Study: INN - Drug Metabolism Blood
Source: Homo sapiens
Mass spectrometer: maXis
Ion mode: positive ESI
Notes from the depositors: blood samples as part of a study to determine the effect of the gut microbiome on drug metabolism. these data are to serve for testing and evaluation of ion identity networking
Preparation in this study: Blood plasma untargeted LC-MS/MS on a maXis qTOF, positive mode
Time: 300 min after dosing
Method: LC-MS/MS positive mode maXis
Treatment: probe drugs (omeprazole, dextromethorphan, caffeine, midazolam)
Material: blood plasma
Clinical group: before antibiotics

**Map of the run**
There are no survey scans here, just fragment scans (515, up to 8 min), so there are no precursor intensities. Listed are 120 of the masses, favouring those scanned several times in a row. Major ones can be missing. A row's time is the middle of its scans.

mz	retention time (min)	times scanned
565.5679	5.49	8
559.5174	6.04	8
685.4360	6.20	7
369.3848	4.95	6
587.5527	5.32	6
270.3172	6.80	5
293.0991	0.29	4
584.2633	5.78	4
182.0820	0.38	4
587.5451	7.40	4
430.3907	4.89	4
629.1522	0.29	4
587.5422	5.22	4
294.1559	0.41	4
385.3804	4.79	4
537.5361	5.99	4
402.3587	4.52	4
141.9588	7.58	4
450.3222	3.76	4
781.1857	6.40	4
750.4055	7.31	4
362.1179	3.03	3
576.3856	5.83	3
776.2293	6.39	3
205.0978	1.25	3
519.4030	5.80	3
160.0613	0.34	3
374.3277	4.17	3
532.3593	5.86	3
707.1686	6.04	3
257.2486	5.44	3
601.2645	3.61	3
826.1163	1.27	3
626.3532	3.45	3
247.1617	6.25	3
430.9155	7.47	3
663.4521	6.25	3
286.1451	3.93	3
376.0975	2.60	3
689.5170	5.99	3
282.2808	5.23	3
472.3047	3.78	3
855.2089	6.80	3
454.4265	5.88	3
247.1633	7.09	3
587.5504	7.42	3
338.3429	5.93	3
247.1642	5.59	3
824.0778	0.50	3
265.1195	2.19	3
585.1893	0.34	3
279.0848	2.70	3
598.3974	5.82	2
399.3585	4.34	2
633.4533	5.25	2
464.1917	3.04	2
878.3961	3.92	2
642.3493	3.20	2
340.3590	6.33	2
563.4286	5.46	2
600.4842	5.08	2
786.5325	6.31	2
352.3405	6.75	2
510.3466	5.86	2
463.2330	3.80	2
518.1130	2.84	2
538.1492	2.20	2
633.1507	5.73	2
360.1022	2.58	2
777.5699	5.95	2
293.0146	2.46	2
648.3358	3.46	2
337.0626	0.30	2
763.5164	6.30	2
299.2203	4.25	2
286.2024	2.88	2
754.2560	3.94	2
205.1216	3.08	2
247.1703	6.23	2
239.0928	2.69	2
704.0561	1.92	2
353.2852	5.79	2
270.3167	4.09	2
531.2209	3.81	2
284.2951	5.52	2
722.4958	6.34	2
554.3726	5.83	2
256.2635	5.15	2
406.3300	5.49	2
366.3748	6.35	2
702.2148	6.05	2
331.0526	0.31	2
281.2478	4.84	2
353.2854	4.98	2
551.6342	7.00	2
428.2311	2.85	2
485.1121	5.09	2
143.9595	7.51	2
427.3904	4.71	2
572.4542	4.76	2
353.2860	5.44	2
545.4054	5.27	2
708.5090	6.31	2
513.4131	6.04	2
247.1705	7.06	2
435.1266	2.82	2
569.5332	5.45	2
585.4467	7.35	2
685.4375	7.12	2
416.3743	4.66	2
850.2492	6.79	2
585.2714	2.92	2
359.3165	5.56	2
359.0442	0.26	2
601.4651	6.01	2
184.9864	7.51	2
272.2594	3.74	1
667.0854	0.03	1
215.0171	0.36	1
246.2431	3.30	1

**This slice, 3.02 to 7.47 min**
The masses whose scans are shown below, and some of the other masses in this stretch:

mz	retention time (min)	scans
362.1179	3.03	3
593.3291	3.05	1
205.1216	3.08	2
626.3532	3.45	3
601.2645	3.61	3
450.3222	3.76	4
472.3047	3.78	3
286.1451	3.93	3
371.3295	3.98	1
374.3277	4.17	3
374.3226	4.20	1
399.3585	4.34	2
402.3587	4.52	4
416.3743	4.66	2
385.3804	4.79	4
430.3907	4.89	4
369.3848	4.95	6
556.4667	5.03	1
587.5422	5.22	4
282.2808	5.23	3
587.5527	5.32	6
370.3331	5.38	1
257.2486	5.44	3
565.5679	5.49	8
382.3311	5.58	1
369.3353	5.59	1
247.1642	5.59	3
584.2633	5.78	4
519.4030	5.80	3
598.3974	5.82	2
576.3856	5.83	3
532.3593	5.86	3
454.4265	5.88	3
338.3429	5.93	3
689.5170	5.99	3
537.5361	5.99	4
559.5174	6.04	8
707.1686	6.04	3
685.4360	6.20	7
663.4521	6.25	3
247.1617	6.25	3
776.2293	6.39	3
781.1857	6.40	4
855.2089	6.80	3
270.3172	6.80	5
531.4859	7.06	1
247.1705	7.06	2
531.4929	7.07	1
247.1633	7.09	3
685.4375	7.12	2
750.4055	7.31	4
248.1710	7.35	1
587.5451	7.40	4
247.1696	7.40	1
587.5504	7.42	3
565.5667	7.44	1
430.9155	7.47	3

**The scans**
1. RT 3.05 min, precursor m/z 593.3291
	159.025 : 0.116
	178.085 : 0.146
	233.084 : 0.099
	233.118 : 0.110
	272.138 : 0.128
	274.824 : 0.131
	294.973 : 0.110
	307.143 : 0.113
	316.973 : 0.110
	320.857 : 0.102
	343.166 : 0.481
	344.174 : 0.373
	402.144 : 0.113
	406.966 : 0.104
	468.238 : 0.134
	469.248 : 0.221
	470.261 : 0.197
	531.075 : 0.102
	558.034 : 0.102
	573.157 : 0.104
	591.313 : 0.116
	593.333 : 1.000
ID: Ion C33H45N4O6+, likely [M+H]+ of C33H44N4O6; structure open. This scan alone may not settle the call. (p = 0.78).
Peak formulas, by exact mass:
  593.333 C33H45N4O6+ (precursor)
  470.261 C26H36N3O5+
  468.238 C27H34NO6+
  344.174 C22H22N3O+
  272.138 C15H18N3O2+
  233.118 C14H17O3+
  233.084 C14H9N4+
  178.085 C10H12NO2+
Candidates for C33H44N4O6 [M+H]+, with the chance of each:
  CCC1=C(C)C(=O)NC1CC1=NC(=Cc2[nH]c(CC3NC(=O)C(CC)C3C)c(C)c2CCC(=O)O)C(CCC(=O)O)=C1C (in silico), p=0.10
  CCC=C(C)C(Cc1[nH]c(C=C2N=C(CC3NC(=O)C(C)=C3CC)C(C)=C2CCC(=O)O)c(CCC(=O)O)c1C)NC=O, p=0.03
  none of these, p=0.87

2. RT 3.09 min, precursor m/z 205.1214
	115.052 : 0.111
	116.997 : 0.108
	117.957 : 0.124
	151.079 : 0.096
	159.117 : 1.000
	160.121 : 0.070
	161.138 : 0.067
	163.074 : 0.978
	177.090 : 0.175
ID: Neutral losses: C2H4 to 177.090, C3H6 to 163.074, CH2O2 to 159.117. Ranked ion formulas (unconfirmed): C13H17O2+, score 0.83. If C13H17O2+: fragments: 177.090 C11H13O2+, 163.074 C10H11O2+, 159.117 C12H15+. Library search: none.

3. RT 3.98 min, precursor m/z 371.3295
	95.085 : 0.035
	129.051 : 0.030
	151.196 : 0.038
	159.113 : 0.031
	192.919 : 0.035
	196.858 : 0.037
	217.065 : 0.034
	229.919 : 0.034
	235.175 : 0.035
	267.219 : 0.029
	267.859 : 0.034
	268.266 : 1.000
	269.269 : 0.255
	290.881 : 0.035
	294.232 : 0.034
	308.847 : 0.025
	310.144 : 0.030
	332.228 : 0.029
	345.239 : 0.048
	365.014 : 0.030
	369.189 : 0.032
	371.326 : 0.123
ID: Ion formula C21H43N2O3+; adduct and structure open. This scan alone may not settle the call. (p = 0.92).
Peak formulas, by exact mass:
  371.326 C21H43N2O3+ (precursor)
  268.266 C17H34NO+

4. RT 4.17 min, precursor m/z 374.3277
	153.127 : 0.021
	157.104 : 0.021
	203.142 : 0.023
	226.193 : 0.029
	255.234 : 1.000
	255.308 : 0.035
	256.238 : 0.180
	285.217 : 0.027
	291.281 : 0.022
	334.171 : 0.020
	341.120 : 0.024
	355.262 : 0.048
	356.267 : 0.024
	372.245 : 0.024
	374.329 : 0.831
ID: Ion C21H44NO4+, likely [M]+ of C21H44NO4; structure open. (p = 0.81).
Peak formulas, by exact mass:
  374.329 C21H44NO4+ (precursor)
  255.234 C16H31O2+
Candidates for C21H44NO4 [M]+, with the chance of each:
  bis(2-hydroxyethyl)-methyl-(2-tetradecanoyloxyethyl)azanium, CCCCCCCCCCCCCC(=O)OCC[N+](C)(CCO)CCO, p=0.51
  none of these, p=0.49

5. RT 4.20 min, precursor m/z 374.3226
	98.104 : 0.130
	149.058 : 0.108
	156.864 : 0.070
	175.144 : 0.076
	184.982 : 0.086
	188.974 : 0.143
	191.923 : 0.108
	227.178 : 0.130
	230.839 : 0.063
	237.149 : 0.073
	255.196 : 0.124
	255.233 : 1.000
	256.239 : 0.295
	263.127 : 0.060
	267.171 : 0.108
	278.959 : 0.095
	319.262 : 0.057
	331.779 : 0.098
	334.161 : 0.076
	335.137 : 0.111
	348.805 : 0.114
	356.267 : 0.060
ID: Ion formula C21H44NO4+; adduct and structure open. This scan alone may not settle the call.

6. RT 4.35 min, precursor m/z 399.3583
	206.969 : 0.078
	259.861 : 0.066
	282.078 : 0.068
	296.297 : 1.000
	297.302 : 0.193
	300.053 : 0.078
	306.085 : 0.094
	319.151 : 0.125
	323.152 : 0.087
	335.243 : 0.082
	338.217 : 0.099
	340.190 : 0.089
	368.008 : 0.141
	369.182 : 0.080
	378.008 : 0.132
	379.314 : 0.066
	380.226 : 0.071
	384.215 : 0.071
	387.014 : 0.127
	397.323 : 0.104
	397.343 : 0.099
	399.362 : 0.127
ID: Ion C23H47N2O3+, likely [M+H]+ of C23H46N2O3; structure open. (p = 0.77).
Peak formulas, by exact mass:
  399.362 C23H47N2O3+ (precursor)
  296.297 C19H38NO+
Candidates for C23H46N2O3 [M+H]+, with the chance of each:
  pendecamaine, CCCCCCCCCCCCCCCC(=O)NCCC[N+](C)(C)CC(=O)[O-], p=0.47
  none of these, p=0.53

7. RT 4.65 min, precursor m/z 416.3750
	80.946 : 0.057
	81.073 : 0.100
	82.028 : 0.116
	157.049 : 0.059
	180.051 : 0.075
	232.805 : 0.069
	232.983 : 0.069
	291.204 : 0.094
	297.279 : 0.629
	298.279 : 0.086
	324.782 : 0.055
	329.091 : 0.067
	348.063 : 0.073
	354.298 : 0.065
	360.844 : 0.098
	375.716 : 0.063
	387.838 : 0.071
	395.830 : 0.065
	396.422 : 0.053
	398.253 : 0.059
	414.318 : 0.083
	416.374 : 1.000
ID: Ion formula probably C24H50NO4+.

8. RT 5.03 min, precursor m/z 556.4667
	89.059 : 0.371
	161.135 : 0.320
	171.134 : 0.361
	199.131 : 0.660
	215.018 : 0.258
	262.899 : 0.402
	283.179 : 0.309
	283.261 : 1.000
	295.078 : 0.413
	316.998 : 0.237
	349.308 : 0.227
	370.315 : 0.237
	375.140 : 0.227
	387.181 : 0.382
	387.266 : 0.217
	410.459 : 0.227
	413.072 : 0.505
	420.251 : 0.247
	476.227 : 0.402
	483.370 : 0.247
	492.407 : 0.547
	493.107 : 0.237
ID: Fragments with one fitting formula: 89.059 C4H9O2+. Commonly read as 89.059 (polyethylene glycol unit), though other structures fit. Formula: undetermined. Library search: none.

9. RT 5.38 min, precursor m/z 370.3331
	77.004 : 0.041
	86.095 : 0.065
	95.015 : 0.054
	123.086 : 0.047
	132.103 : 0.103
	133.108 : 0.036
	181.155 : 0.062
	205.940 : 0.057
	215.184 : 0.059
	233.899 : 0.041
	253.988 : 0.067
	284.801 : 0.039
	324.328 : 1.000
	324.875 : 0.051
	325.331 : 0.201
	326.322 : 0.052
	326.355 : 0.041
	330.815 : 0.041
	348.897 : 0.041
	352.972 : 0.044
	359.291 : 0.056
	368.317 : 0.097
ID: Ion formula probably C22H44NO3+. (p = 0.86).
Peak formulas, by exact mass:
  324.328 C21H42NO+
  132.103 C6H14NO2+
  86.095 C5H12N+

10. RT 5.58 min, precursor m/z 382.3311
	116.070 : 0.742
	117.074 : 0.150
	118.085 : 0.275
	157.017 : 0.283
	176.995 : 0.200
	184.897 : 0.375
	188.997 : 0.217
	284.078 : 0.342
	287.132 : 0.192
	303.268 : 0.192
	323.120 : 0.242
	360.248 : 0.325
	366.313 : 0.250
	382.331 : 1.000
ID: Fragments with one fitting formula: 118.085 C5H12NO2+, 116.070 C5H10NO2+. Formula: undetermined. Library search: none.

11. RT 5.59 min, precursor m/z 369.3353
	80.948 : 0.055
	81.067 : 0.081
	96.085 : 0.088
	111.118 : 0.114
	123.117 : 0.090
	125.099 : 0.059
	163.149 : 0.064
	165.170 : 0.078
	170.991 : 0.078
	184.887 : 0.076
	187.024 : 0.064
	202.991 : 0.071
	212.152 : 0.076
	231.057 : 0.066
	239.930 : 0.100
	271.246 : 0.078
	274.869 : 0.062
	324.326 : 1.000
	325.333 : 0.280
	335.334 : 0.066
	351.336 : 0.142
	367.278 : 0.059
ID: Fragments with one fitting formula: 163.149 C12H19+, 111.118 C8H15+. Formula: undetermined. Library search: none.

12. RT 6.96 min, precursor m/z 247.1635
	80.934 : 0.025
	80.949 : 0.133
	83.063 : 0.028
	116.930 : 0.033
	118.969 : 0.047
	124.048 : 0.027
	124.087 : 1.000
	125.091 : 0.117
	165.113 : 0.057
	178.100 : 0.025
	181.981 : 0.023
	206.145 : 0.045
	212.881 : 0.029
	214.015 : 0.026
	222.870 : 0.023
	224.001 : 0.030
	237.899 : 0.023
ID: Possibly a dimer of the ion at 124.087. Formula: undetermined. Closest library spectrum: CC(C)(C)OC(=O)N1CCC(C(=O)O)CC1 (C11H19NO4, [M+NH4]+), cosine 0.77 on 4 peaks; too weak to name it.

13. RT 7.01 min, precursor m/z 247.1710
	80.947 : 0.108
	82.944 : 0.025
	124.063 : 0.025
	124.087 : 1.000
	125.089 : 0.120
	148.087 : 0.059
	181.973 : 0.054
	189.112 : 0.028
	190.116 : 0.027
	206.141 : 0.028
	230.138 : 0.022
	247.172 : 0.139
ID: Ion formula probably C16H23O2+. This scan alone may not settle the call. (p = 0.71)

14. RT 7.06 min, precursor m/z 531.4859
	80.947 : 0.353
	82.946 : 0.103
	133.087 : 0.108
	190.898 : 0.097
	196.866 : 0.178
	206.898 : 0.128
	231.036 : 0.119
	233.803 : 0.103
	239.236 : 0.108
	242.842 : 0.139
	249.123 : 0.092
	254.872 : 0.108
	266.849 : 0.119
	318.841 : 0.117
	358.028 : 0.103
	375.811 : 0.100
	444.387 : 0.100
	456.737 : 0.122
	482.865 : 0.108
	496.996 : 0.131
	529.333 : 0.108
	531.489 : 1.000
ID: Ion formula C32H64N2NaO2+; adduct and structure open. Another ion of the same compound would help confirm this. Some main peaks are unassigned, so the spectrum may be mixed.

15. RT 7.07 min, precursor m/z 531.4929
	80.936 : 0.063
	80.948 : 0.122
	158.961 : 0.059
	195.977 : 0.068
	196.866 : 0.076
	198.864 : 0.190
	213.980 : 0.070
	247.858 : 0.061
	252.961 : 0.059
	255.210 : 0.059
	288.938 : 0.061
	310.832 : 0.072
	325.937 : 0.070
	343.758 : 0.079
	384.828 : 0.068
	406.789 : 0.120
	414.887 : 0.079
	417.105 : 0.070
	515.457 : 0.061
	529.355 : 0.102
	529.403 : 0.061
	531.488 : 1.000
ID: Ion formula probably C32H64N2NaO2+. Another ion of the same compound would help confirm this.

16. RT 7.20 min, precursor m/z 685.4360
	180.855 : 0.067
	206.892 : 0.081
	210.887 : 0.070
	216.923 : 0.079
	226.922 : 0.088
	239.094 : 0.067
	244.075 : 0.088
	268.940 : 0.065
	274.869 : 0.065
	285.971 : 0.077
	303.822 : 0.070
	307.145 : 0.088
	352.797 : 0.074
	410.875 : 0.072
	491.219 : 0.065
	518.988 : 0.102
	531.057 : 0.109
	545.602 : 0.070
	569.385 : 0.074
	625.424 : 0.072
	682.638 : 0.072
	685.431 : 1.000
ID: Reads as siloxane background ion. This scan alone may not settle the call. (p = 0.92)

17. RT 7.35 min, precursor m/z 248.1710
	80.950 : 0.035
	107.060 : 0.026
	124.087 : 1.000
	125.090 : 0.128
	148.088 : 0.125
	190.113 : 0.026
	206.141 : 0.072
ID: Ion formula probably C12H19N6+. The selected precursor is its M+1 isotope peak. (p = 0.89)

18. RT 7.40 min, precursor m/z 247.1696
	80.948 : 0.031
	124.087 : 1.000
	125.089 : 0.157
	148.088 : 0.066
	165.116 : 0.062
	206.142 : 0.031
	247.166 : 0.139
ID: Ion formula probably C16H23O2+. (p = 0.54)

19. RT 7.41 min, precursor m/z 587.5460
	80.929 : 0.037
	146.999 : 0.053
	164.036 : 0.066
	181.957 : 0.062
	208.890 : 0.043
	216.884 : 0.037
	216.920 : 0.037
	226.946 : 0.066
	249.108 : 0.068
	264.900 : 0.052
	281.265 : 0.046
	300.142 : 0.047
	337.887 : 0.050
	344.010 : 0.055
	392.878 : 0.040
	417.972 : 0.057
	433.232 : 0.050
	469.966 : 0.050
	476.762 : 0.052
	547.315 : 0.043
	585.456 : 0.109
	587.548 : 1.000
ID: Ion formula C36H72N2NaO2+; adduct and structure open. Another ion of the same compound would help confirm this.

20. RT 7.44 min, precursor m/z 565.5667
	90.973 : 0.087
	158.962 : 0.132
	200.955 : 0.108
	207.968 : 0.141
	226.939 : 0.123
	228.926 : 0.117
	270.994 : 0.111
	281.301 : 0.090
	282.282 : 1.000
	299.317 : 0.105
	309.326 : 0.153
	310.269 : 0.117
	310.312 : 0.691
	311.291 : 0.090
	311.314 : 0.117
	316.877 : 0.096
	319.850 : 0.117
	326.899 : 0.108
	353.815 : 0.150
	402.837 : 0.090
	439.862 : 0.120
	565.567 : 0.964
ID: Tentatively N-[2-(hexadecanoylamino)ethyl]octadecanamide, CCCCCCCCCCCCCCCCCC(=O)NCCNC(=O)CCCCCCCCCCCCCCC or a related isomer (C36H72N2O2, [M+H]+). This scan alone may not settle the call. (p = 0.69).
Peak formulas, by exact mass:
  565.567 C36H73N2O2+ (precursor)
  311.291 C20H39O2+
  310.312 C20H40NO+
  309.326 C20H41N2+
  282.282 C18H36NO+

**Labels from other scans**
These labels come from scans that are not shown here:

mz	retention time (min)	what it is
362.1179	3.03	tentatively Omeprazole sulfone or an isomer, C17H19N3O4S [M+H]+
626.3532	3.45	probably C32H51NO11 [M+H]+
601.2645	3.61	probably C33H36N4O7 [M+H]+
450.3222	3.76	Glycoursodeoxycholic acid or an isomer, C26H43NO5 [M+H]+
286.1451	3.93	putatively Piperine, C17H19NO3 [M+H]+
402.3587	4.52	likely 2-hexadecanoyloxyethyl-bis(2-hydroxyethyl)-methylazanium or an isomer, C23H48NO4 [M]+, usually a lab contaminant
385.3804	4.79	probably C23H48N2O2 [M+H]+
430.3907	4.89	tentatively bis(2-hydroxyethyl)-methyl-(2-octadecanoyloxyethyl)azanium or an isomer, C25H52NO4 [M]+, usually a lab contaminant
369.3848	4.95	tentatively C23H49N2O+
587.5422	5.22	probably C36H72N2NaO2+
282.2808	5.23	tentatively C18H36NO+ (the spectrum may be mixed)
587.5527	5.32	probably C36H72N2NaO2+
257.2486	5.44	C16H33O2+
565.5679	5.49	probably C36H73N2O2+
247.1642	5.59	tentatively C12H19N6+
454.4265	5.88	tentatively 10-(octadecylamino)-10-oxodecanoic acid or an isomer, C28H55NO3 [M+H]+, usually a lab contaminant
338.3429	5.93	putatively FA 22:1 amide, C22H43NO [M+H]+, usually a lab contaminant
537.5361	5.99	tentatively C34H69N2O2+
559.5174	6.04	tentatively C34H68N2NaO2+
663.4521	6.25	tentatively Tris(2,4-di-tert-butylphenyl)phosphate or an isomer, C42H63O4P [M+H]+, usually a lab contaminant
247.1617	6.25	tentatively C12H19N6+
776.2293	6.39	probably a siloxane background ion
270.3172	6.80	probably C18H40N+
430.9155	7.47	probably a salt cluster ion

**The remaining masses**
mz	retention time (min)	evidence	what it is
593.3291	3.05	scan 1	probably C33H44N4O6 [M+H]+
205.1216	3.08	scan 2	unknown
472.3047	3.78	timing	probably [M+Na]+ of the molecule that gives 450.3222 (Glycoursodeoxycholic acid or an isomer)
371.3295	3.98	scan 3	probably C21H43N2O3+
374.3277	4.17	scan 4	probably C21H44NO4 [M]+
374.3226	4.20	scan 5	probably C21H44NO4+
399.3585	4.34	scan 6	probably C23H46N2O3 [M+H]+
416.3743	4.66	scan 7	tentatively C24H50NO4+
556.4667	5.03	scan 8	unknown
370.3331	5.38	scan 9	tentatively C22H44NO3+
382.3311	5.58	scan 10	unknown
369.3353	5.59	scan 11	unknown
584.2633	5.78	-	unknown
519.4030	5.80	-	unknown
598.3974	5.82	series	probably a PEG-type polymer or detergent, in a series with steps of C2H4O
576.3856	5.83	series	probably a PEG-type polymer or detergent, in a series with steps of C2H4O
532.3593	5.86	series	probably a PEG-type polymer or detergent, in a series with steps of C2H4O
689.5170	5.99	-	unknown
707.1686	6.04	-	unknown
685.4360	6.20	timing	probably [M+Na]+ of the molecule that gives 663.4521 (tentatively Tris(2,4-di-tert-butylphenyl)phosphate or an isomer), usually a lab contaminant
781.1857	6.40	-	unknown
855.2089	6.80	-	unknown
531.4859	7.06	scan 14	probably C32H64N2NaO2+ (the spectrum may be mixed)
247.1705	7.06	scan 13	tentatively C16H23O2+
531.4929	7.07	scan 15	tentatively C32H64N2NaO2+
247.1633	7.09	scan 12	unknown
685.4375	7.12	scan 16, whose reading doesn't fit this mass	unknown
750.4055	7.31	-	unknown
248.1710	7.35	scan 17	perhaps an isotope peak of C12H19N6+
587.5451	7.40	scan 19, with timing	probably [M+Na]+ of the molecule that gives 565.5667 (tentatively N-[2-(hexadecanoylamino)ethyl]octadecanamide or an isomer), usually a lab contaminant
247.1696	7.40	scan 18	tentatively C16H23O2+
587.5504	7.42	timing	probably [M+Na]+ of the molecule that gives 565.5667 (tentatively N-[2-(hexadecanoylamino)ethyl]octadecanamide or an isomer), usually a lab contaminant
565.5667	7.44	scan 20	tentatively N-[2-(hexadecanoylamino)ethyl]octadecanamide or an isomer, C36H72N2O2 [M+H]+, usually a lab contaminant

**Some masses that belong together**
- At 3.76 min, 2 masses probably come from one molecule, Glycoursodeoxycholic acid or an isomer (C26H43NO5): 450.3222 [M+H]+ and 472.3047 [M+Na]+.
- At 6.25 min, 2 masses probably come from one molecule, tentatively Tris(2,4-di-tert-butylphenyl)phosphate or an isomer (C42H63O4P), usually a lab contaminant: 663.4521 [M+H]+ and 685.4360 [M+Na]+.
- At 7.44 min, 3 masses probably come from one molecule, tentatively N-[2-(hexadecanoylamino)ethyl]octadecanamide or an isomer (C36H72N2O2), usually a lab contaminant: 565.5667 [M+H]+, 587.5451 [M+Na]+ and 587.5504 [M+Na]+.